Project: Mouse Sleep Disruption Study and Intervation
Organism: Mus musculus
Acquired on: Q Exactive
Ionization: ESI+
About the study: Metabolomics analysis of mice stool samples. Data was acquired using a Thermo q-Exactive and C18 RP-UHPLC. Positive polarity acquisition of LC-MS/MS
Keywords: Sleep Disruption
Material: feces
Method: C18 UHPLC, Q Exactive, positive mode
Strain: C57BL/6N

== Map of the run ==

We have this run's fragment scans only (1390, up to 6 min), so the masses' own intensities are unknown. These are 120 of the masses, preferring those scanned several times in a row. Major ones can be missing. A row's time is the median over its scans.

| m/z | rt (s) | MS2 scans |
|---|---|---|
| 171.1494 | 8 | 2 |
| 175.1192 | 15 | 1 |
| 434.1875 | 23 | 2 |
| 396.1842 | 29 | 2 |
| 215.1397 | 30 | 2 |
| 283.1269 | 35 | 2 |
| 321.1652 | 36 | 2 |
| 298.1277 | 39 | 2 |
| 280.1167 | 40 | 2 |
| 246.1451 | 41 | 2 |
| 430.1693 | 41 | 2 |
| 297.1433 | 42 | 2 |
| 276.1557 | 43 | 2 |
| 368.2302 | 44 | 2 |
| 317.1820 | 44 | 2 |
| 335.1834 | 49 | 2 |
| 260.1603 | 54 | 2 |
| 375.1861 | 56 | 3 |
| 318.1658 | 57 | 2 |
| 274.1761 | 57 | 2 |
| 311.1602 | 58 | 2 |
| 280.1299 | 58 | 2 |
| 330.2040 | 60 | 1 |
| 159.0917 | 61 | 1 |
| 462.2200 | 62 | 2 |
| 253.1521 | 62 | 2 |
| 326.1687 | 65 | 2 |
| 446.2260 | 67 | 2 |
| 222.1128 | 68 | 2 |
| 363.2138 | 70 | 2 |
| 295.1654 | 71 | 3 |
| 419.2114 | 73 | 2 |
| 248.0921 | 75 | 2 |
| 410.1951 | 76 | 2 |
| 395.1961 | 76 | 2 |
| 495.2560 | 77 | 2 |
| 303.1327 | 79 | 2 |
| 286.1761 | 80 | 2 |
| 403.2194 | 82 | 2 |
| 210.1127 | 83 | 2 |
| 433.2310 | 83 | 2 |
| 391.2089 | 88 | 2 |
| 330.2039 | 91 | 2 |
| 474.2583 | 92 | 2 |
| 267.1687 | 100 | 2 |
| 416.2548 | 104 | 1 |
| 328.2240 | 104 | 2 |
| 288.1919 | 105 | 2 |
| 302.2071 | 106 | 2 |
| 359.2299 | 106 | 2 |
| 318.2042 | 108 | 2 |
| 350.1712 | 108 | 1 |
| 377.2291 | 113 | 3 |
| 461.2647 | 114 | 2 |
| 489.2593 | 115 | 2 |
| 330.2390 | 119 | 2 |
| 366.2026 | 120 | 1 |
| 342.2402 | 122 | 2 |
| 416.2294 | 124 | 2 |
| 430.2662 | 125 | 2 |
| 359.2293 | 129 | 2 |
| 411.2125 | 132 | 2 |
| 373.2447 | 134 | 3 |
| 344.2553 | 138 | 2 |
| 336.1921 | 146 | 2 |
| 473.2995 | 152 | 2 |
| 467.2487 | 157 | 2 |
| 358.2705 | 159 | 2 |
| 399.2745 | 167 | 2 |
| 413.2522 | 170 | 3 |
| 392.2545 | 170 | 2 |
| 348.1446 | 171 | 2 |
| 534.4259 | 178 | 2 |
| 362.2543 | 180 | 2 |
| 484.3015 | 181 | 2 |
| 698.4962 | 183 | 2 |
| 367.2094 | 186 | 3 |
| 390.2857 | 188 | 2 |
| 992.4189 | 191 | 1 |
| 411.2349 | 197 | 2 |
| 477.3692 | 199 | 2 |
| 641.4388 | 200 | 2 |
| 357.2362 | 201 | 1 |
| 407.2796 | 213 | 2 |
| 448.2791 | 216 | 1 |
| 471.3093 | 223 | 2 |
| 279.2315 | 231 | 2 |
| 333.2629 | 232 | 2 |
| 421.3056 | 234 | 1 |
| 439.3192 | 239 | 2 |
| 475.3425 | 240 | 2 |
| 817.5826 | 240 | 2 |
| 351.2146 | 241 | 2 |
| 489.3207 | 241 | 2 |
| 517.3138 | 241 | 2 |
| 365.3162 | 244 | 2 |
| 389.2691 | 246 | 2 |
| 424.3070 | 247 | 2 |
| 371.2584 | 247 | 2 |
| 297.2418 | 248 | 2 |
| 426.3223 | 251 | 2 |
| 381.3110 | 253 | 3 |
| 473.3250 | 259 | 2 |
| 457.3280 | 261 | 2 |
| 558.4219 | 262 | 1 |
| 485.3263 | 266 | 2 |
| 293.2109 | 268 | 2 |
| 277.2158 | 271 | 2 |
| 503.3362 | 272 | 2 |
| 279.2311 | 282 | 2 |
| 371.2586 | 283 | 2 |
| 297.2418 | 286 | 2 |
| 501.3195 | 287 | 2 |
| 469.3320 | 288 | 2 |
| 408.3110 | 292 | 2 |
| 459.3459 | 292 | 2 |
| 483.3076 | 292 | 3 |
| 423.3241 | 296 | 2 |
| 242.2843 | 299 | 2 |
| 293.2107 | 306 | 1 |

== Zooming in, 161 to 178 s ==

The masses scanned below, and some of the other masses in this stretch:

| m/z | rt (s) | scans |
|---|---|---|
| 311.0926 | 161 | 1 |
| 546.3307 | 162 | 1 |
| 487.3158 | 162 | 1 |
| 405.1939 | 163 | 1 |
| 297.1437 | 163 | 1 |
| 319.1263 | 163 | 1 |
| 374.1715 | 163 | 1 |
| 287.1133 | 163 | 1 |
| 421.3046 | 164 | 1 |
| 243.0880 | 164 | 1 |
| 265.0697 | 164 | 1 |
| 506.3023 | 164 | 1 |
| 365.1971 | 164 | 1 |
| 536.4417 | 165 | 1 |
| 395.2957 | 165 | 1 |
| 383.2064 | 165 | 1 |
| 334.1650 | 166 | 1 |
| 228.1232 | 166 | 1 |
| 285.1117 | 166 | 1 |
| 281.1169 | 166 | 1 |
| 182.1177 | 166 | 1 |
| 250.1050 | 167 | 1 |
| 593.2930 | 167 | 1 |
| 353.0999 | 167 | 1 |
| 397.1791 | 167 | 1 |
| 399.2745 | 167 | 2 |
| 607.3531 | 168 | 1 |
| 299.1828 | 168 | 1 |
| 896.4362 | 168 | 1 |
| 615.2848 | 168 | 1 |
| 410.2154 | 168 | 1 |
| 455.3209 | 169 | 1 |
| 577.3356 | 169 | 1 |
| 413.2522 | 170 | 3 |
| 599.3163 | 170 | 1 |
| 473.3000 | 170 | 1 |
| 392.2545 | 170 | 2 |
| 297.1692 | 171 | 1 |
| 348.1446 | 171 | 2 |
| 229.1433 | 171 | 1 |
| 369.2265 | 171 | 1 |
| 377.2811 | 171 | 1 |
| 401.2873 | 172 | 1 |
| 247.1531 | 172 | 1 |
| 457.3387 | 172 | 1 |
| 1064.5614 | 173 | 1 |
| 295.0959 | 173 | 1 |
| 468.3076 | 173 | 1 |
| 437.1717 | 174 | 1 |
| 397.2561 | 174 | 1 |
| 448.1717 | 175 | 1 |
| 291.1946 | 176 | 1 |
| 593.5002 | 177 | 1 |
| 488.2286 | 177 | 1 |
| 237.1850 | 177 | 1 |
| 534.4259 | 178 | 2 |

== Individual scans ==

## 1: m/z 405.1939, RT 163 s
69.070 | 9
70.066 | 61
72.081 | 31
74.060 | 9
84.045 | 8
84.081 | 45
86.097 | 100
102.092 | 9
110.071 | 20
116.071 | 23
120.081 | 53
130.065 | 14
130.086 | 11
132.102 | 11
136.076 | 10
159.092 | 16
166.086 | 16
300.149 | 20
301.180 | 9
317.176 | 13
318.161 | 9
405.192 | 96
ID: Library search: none. No confident formula. By mass alone: 130.065 C9H8N+, 116.071 C5H10NO2+, 86.097 C5H12N+, 84.081 C5H10N+, 84.045 C4H6NO+, 74.060 C3H8NO+, 72.081 C4H10N+, 70.066 C4H8N+, 69.070 C5H9+. Possible markers: 86.097 (leucine or isoleucine immonium), 84.081 (lysine or pipecolate immonium), 70.066 (proline immonium).

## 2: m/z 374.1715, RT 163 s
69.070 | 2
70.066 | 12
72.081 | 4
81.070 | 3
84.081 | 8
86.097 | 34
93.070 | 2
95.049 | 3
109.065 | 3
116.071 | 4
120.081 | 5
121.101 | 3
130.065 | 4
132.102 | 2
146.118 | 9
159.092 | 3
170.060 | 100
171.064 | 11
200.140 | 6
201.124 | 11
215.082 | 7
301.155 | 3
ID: Tentative composition C19H24N3O5+.
Peak assignments: 215.082: C12H11N2O2+; 201.124: C9H17N2O3+; 200.140: C9H18N3O2+; 170.060: C11H8NO+; 146.118: C7H16NO2+; 116.071: C5H10NO2+; 86.097: C5H12N+; 84.081: C5H10N+; 72.081: C4H10N+; 70.066: C4H8N+

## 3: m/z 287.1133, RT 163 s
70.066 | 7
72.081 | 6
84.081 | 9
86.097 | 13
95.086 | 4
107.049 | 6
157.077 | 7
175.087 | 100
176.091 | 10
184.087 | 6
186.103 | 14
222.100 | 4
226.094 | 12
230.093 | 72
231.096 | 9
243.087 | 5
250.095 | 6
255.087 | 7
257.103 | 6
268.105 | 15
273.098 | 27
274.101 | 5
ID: Likely formula C14H14N4O3 ([M+H]+, ion C14H15N4O3+).
Structure candidates for C14H14N4O3 [M+H]+, most likely first: 24% 10-(methoxymethyl)-7,8-dimethylbenzo[g]pteridine-2,4-dione, COCn1c2nc(=O)[nH]c(=O)c-2nc2cc(C)c(C)cc21; 76% other
Peak assignments: 273.098: C13H13N4O3+; 257.103: C13H13N4O2+; 255.087: C13H11N4O2+; 243.087: C12H11N4O2+; 230.093: C12H12N3O2+; 186.103: C11H12N3+; 184.087: C11H10N3+; 175.087: C10H11N2O+; 157.077: C10H9N2+; 107.049: C7H7O+; 95.086: C7H11+; 84.081: C5H10N+; 72.081: C4H10N+; 70.066: C4H8N+

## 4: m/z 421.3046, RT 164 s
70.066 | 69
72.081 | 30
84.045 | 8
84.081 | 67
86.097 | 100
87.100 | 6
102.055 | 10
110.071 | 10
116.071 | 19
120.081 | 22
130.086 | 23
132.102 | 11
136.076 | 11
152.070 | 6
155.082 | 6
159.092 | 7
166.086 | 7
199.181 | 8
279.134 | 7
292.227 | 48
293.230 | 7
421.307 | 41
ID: Tentative composition C24H41N2O4+. A better scan would help confirm this.
Peak assignments: 421.307: precursor; 292.227: C18H30NO2+; 279.134: C14H19N2O4+; 199.181: C11H23N2O+; 166.086: C9H12NO2+; 159.092: C10H11N2+; 155.082: C7H11N2O2+; 152.070: C8H10NO2+; 136.076: C8H10NO+; 132.102: C6H14NO2+; 116.071: C5H10NO2+; 102.055: C4H8NO2+; 86.097: C5H12N+; 84.081: C5H10N+; 84.045: C4H6NO+; 72.081: C4H10N+; 70.066: C4H8N+

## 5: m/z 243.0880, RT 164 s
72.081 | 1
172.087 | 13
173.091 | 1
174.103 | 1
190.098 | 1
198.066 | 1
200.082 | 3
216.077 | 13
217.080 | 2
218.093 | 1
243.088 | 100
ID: Level 2: lumichrome | C12H10N4O2 | [M+H]+ | c12nc3cc(C)c(C)cc3nc1[nH]c(=O)[nH]c2=O.
Peak assignments: 243.088: precursor; 216.077: C11H10N3O2+; 200.082: C11H10N3O+; 198.066: C11H8N3O+; 172.087: C10H10N3+

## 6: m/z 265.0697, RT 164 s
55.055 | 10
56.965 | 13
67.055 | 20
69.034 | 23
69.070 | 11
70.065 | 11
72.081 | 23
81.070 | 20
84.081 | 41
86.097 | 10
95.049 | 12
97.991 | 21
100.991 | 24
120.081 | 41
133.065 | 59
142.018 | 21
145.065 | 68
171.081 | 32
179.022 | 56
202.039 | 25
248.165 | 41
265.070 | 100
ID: Comes out with scan 5, and the two masses fit one molecule, C12H10N4O2, as [M+H]+ there and [M+Na]+ here. So this ion is probably C12H10N4NaO2+.

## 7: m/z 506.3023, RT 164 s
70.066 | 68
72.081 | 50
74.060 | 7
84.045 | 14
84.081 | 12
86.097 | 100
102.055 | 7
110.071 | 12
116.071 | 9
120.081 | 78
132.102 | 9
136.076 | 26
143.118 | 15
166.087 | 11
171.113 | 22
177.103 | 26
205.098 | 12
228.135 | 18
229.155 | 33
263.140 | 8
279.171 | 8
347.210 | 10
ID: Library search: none. No confident formula. By mass alone: 116.071 C5H10NO2+, 102.055 C4H8NO2+, 86.097 C5H12N+, 84.081 C5H10N+, 84.045 C4H6NO+, 74.060 C3H8NO+, 72.081 C4H10N+, 70.066 C4H8N+. Possible markers: 86.097 (leucine or isoleucine immonium), 70.066 (proline immonium).

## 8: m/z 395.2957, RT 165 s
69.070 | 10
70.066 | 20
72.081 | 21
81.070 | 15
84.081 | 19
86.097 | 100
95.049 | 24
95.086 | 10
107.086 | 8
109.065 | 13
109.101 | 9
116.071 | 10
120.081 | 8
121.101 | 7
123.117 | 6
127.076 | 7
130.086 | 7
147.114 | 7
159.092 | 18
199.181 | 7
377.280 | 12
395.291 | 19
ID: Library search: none. No confident formula. By mass alone: 159.092 C10H11N2+, 123.117 C9H15+, 121.101 C9H13+, 116.071 C5H10NO2+, 109.101 C8H13+, 107.086 C8H11+, 95.086 C7H11+, 86.097 C5H12N+, 84.081 C5H10N+, 81.070 C6H9+, 72.081 C4H10N+, 70.066 C4H8N+, 69.070 C5H9+. Possible markers: 159.092 (tryptophan immonium), 86.097 (leucine or isoleucine immonium), 84.081 (lysine or pipecolate immonium).

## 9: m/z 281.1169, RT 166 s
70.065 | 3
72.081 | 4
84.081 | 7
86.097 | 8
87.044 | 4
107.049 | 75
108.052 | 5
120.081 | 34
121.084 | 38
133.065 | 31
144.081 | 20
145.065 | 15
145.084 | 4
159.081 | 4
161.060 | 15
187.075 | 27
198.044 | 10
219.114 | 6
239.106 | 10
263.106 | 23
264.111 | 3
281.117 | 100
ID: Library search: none. No confident formula. Losses from the precursor: H2O to 263.106, C2H2O to 239.106. By mass alone: 144.081 C10H10N+, 86.097 C5H12N+, 84.081 C5H10N+, 72.081 C4H10N+.

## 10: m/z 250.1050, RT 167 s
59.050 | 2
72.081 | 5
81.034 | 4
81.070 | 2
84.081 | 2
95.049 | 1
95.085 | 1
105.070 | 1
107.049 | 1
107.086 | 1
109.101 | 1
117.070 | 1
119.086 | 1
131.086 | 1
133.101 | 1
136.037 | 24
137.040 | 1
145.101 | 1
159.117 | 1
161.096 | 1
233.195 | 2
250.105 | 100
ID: Likely formula C11H17NO4 ([M+Na]+, ion C11H17NNaO4+).
Peak assignments: 250.105: precursor; 161.096: C11H13O+; 136.037: C5H7NNaO2+; 131.086: C10H11+; 119.086: C9H11+; 117.070: C9H9+; 107.086: C8H11+; 107.049: C7H7O+; 105.070: C8H9+; 95.085: C7H11+; 95.049: C6H7O+; 84.081: C5H10N+; 81.070: C6H9+; 81.034: C5H5O+; 72.081: C4H10N+; 59.050: C3H7O+

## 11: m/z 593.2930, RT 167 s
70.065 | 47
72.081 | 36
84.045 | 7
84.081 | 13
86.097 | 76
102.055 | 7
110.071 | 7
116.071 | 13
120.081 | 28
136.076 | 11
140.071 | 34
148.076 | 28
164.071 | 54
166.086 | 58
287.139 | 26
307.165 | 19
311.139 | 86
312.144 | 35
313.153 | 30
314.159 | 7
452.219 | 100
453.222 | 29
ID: Tentative composition C32H41N4O7+. A better scan would help confirm this.
Peak assignments: 452.219: C25H30N3O5+; 313.153: C18H21N2O3+; 311.139: C18H19N2O3+; 307.165: C16H23N2O4+; 287.139: C16H19N2O3+; 166.086: C9H12NO2+; 164.071: C9H10NO2+; 148.076: C9H10NO+; 140.071: C7H10NO2+; 136.076: C8H10NO+; 116.071: C5H10NO2+; 110.071: C5H8N3+; 102.055: C4H8NO2+; 86.097: C5H12N+; 84.081: C5H10N+; 84.045: C4H6NO+; 72.081: C4H10N+; 70.065: C4H8N+

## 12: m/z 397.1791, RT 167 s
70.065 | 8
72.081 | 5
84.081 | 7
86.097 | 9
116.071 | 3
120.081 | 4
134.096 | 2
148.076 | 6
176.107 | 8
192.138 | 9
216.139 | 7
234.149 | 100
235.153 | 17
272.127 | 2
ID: Tentative composition C19H29N2O5S+. Likely class: Carboxylic acids and derivatives. A better scan would help confirm this.
Peak assignments: 234.149: C14H20NO2+; 216.139: C14H18NO+; 192.138: C12H18NO+; 176.107: C11H14NO+; 148.076: C9H10NO+; 86.097: C5H12N+; 84.081: C5H10N+; 72.081: C4H10N+; 70.065: C4H8N+

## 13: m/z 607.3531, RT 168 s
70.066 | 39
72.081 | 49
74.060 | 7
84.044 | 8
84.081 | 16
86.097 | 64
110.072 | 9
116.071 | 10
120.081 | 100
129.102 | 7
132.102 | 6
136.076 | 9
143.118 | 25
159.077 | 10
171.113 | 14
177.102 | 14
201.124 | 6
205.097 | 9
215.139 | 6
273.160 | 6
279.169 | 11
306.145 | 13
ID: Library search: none. No confident formula. By mass alone: 116.071 C5H10NO2+, 86.097 C5H12N+, 84.081 C5H10N+, 84.044 C4H6NO+, 74.060 C3H8NO+, 72.081 C4H10N+, 70.066 C4H8N+. Possible markers: 86.097 (leucine or isoleucine immonium), 84.081 (lysine or pipecolate immonium), 70.066 (proline immonium).

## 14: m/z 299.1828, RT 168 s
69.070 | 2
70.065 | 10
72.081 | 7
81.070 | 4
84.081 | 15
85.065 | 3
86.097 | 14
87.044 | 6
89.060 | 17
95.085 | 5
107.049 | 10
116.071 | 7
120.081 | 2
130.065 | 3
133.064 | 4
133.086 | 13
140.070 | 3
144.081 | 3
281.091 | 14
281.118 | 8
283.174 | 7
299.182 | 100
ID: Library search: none. No confident formula. By mass alone: 144.081 C10H10N+, 130.065 C9H8N+, 95.085 C7H11+, 89.060 C4H9O2+, 87.044 C4H7O2+, 86.097 C5H12N+, 84.081 C5H10N+, 81.070 C6H9+, 72.081 C4H10N+, 70.065 C4H8N+, 69.070 C5H9+. Possible markers: 89.060 (polyethylene glycol unit), 86.097 (leucine or isoleucine immonium), 84.081 (lysine or pipecolate immonium).

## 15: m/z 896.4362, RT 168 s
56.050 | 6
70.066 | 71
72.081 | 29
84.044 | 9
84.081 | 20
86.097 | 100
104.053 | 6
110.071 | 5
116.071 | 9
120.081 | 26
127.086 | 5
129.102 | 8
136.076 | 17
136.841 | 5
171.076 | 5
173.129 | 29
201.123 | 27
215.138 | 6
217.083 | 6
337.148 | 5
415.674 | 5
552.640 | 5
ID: Tentative composition C39H62N9O15+.
Peak assignments: 215.138: C10H19N2O3+; 201.123: C9H17N2O3+; 173.129: C8H17N2O2+; 171.076: C7H11N2O3+; 136.076: C8H10NO+; 127.086: C6H11N2O+; 116.071: C5H10NO2+; 110.071: C5H8N3+; 86.097: C5H12N+; 84.081: C5H10N+; 84.044: C4H6NO+; 72.081: C4H10N+; 70.066: C4H8N+; 56.050: C3H6N+

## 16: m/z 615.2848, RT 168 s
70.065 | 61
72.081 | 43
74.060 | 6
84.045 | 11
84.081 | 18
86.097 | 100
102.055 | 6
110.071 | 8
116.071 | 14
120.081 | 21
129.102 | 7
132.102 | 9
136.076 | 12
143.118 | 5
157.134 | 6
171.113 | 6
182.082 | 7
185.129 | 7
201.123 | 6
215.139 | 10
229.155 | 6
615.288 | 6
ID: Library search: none. No confident formula. By mass alone: 116.071 C5H10NO2+, 102.055 C4H8NO2+, 86.097 C5H12N+, 84.081 C5H10N+, 84.045 C4H6NO+, 74.060 C3H8NO+, 72.081 C4H10N+, 70.065 C4H8N+. Possible markers: 86.097 (leucine or isoleucine immonium), 84.081 (lysine or pipecolate immonium), 70.065 (proline immonium).

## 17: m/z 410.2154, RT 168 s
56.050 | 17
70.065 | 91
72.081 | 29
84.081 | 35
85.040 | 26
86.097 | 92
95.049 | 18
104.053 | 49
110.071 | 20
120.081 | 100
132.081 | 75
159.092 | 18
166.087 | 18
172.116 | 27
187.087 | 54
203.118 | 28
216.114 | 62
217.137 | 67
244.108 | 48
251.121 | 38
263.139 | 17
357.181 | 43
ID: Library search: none. No confident formula. By mass alone: 132.081 C9H10N+, 86.097 C5H12N+, 85.040 C3H5N2O+, 84.081 C5H10N+, 72.081 C4H10N+, 70.065 C4H8N+, 56.050 C3H6N+. Possible markers: 86.097 (leucine or isoleucine immonium), 84.081 (lysine or pipecolate immonium), 70.065 (proline immonium).

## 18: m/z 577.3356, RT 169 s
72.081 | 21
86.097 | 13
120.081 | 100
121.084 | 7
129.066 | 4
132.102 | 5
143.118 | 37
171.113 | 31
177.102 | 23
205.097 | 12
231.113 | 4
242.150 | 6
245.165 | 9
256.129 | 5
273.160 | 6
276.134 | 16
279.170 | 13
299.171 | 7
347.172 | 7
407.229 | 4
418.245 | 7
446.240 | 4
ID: Likely formula C28H44N6O7 ([M+H]+, ion C28H45N6O7+).
Peak assignments: 446.240: C22H32N5O5+; 418.245: C21H32N5O4+; 407.229: C20H31N4O5+; 347.172: C17H23N4O4+; 299.171: C13H23N4O4+; 279.170: C15H23N2O3+; 276.134: C14H18N3O3+; 273.160: C16H21N2O2+; 256.129: C11H18N3O4+; 245.165: C15H21N2O+; 242.150: C11H20N3O3+; 231.113: C13H15N2O2+; 205.097: C11H13N2O2+; 177.102: C10H13N2O+; 171.113: C8H15N2O2+; 143.118: C7H15N2O+; 132.102: C6H14NO2+; 86.097: C5H12N+; 72.081: C4H10N+

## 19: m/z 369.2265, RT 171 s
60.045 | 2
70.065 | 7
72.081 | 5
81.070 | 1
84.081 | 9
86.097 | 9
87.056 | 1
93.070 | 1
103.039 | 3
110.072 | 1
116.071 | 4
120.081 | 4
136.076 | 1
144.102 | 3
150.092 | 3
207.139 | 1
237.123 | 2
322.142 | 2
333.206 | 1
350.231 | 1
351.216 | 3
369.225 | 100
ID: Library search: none. No confident formula. Losses from the precursor: H2O to 351.216, 2 H2O to 333.206. By mass alone: 116.071 C5H10NO2+, 103.039 C4H7O3+, 93.070 C7H9+, 87.056 C3H7N2O+, 86.097 C5H12N+, 84.081 C5H10N+, 81.070 C6H9+, 72.081 C4H10N+, 70.065 C4H8N+, 60.045 C2H6NO+. Possible markers: 86.097 (leucine or isoleucine immonium), 84.081 (lysine or pipecolate immonium), 70.065 (proline immonium).

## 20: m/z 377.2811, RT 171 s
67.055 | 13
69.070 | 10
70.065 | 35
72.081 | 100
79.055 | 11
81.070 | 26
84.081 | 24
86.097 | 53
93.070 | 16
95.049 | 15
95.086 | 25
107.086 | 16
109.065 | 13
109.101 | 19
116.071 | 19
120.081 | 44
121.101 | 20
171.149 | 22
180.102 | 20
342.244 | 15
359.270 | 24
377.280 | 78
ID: Tentative composition C22H37N2O3+. A better scan would help confirm this.
Peak assignments: 377.280: precursor; 359.270: C22H35N2O2+; 342.244: C22H32NO2+; 180.102: C10H14NO2+; 171.149: C9H19N2O+; 121.101: C9H13+; 116.071: C5H10NO2+; 109.101: C8H13+; 109.065: C7H9O+; 107.086: C8H11+; 95.086: C7H11+; 95.049: C6H7O+; 93.070: C7H9+; 86.097: C5H12N+; 84.081: C5H10N+; 81.070: C6H9+; 79.055: C6H7+; 72.081: C4H10N+; 70.065: C4H8N+; 69.070: C5H9+; 67.055: C5H7+

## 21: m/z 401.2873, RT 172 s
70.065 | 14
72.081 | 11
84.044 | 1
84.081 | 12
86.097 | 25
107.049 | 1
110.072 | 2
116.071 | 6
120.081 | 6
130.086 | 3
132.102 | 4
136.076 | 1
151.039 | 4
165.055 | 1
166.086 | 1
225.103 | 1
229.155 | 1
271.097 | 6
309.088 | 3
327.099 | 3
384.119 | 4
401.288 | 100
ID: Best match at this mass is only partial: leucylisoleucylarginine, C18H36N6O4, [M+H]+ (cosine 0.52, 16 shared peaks). No confident formula. By mass alone: 116.071 C5H10NO2+, 86.097 C5H12N+, 84.081 C5H10N+, 72.081 C4H10N+, 70.065 C4H8N+. Possible markers: 86.097 (leucine or isoleucine immonium), 84.081 (lysine or pipecolate immonium), 70.065 (proline immonium).

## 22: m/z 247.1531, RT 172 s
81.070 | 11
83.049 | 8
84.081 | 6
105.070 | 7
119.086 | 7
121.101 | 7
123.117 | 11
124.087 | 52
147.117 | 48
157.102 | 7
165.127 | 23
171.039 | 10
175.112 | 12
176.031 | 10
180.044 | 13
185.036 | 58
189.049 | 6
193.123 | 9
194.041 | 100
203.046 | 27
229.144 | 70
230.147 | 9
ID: Likely formula C12H22O5 ([M+H]+, ion C12H23O5+).

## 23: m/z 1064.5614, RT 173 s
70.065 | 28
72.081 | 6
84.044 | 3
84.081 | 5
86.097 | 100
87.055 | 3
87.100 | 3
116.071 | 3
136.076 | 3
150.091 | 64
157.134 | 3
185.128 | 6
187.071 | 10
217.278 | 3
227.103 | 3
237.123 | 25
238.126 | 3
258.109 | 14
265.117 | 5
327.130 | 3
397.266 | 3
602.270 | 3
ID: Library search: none. No confident formula. By mass alone: 86.097 C5H12N+, 84.081 C5H10N+, 72.081 C4H10N+, 70.065 C4H8N+. Possible markers: 86.097 (leucine or isoleucine immonium), 70.065 (proline immonium).

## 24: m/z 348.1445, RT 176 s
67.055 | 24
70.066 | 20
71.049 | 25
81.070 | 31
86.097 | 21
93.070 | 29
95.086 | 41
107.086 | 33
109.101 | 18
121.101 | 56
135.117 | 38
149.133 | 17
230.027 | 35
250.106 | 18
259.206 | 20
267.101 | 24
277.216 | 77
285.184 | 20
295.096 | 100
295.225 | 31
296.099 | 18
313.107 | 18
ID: Tentative composition C18H22NO6+.
Peak assignments: 313.107: C18H17O5+; 295.096: C18H15O4+; 267.101: C17H15O3+; 250.106: C13H16NO4+; 149.133: C11H17+; 135.117: C10H15+; 121.101: C9H13+; 109.101: C8H13+; 107.086: C8H11+; 95.086: C7H11+; 93.070: C7H9+; 81.070: C6H9+; 71.049: C4H7O+; 67.055: C5H7+

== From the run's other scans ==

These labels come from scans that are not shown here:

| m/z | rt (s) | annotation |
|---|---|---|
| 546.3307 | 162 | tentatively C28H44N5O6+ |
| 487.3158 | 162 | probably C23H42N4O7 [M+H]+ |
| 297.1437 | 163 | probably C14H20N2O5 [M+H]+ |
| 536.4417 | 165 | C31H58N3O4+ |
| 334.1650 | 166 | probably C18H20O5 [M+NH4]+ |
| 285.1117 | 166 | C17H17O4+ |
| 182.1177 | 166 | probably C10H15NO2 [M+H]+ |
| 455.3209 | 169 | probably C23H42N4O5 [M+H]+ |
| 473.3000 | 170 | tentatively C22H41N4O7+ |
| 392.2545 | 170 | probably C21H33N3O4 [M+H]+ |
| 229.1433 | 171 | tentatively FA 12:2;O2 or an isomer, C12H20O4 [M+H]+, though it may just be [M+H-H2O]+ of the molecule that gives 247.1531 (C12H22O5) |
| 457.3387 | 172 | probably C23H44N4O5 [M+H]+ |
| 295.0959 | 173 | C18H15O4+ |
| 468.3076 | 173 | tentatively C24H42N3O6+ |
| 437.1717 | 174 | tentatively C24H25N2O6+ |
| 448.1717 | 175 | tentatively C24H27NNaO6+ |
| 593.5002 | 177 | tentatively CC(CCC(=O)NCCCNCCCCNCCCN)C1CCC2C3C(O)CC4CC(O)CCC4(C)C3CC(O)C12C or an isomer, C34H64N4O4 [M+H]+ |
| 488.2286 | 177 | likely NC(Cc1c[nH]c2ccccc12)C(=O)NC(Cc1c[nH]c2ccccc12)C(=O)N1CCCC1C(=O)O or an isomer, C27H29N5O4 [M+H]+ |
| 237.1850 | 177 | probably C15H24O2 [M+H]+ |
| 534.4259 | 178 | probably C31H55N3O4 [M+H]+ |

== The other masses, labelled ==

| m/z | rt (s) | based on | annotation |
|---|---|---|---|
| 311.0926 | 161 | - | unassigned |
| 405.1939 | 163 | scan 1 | unassigned |
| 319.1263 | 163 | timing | probably [M+Na]+ of the molecule that gives 297.1437 (C14H20N2O5) |
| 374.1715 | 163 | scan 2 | tentatively C19H24N3O5+ |
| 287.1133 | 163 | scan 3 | probably C14H14N4O3 [M+H]+ |
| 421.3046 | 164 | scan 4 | tentatively C24H41N2O4+ |
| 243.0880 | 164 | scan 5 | putatively lumichrome, C12H10N4O2 [M+H]+ |
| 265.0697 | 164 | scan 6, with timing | probably [M+Na]+ of the molecule that gives 243.0880 (putatively lumichrome) |
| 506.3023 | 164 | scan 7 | unassigned |
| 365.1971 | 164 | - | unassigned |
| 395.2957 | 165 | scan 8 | unassigned |
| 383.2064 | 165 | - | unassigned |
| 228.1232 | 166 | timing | probably [M+H]+ of the molecule that gives 250.1050 (C11H17NO4) |
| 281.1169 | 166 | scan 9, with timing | probably [M+H-2H2O]+ of the molecule that gives 334.1650 (C18H20O5) |
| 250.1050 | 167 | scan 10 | probably C11H17NO4 [M+Na]+ |
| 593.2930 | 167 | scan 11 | tentatively C32H41N4O7+ |
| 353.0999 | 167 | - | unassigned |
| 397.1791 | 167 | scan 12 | tentatively C19H29N2O5S+ |
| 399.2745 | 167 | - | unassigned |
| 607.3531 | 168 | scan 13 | unassigned |
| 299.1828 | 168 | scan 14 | unassigned |
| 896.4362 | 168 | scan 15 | tentatively C39H62N9O15+ |
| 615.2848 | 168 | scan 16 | unassigned |
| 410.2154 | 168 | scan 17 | unassigned |
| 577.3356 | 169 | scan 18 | probably C28H44N6O7 [M+H]+ |
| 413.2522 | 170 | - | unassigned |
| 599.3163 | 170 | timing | probably [M+Na]+ of the molecule that gives 577.3356 (C28H44N6O7) |
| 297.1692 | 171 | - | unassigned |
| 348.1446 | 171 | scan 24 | tentatively C18H22NO6+ |
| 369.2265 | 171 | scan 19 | unassigned |
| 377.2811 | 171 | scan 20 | tentatively C22H37N2O3+ |
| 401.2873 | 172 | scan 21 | unassigned |
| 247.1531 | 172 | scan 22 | probably C12H22O5 [M+H]+ |
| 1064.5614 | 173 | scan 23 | unassigned |
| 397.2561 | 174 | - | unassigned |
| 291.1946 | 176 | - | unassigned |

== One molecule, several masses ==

- At 163 s, 2 masses probably come from one molecule, C14H20N2O5: 297.1437 [M+H]+ and 319.1263 [M+Na]+.
- At 164 s, 2 masses probably come from one molecule, putatively lumichrome (C12H10N4O2): 243.0880 [M+H]+ and 265.0697 [M+Na]+.
- At 166 s, 2 masses probably come from one molecule, C18H20O5: 334.1650 [M+NH4]+ and 281.1169 [M+H-2H2O]+.
- At 167 s, 2 masses probably come from one molecule, C11H17NO4: 250.1050 [M+Na]+ and 228.1232 [M+H]+.
- At 169 s, 2 masses probably come from one molecule, C28H44N6O7: 577.3356 [M+H]+ and 599.3163 [M+Na]+.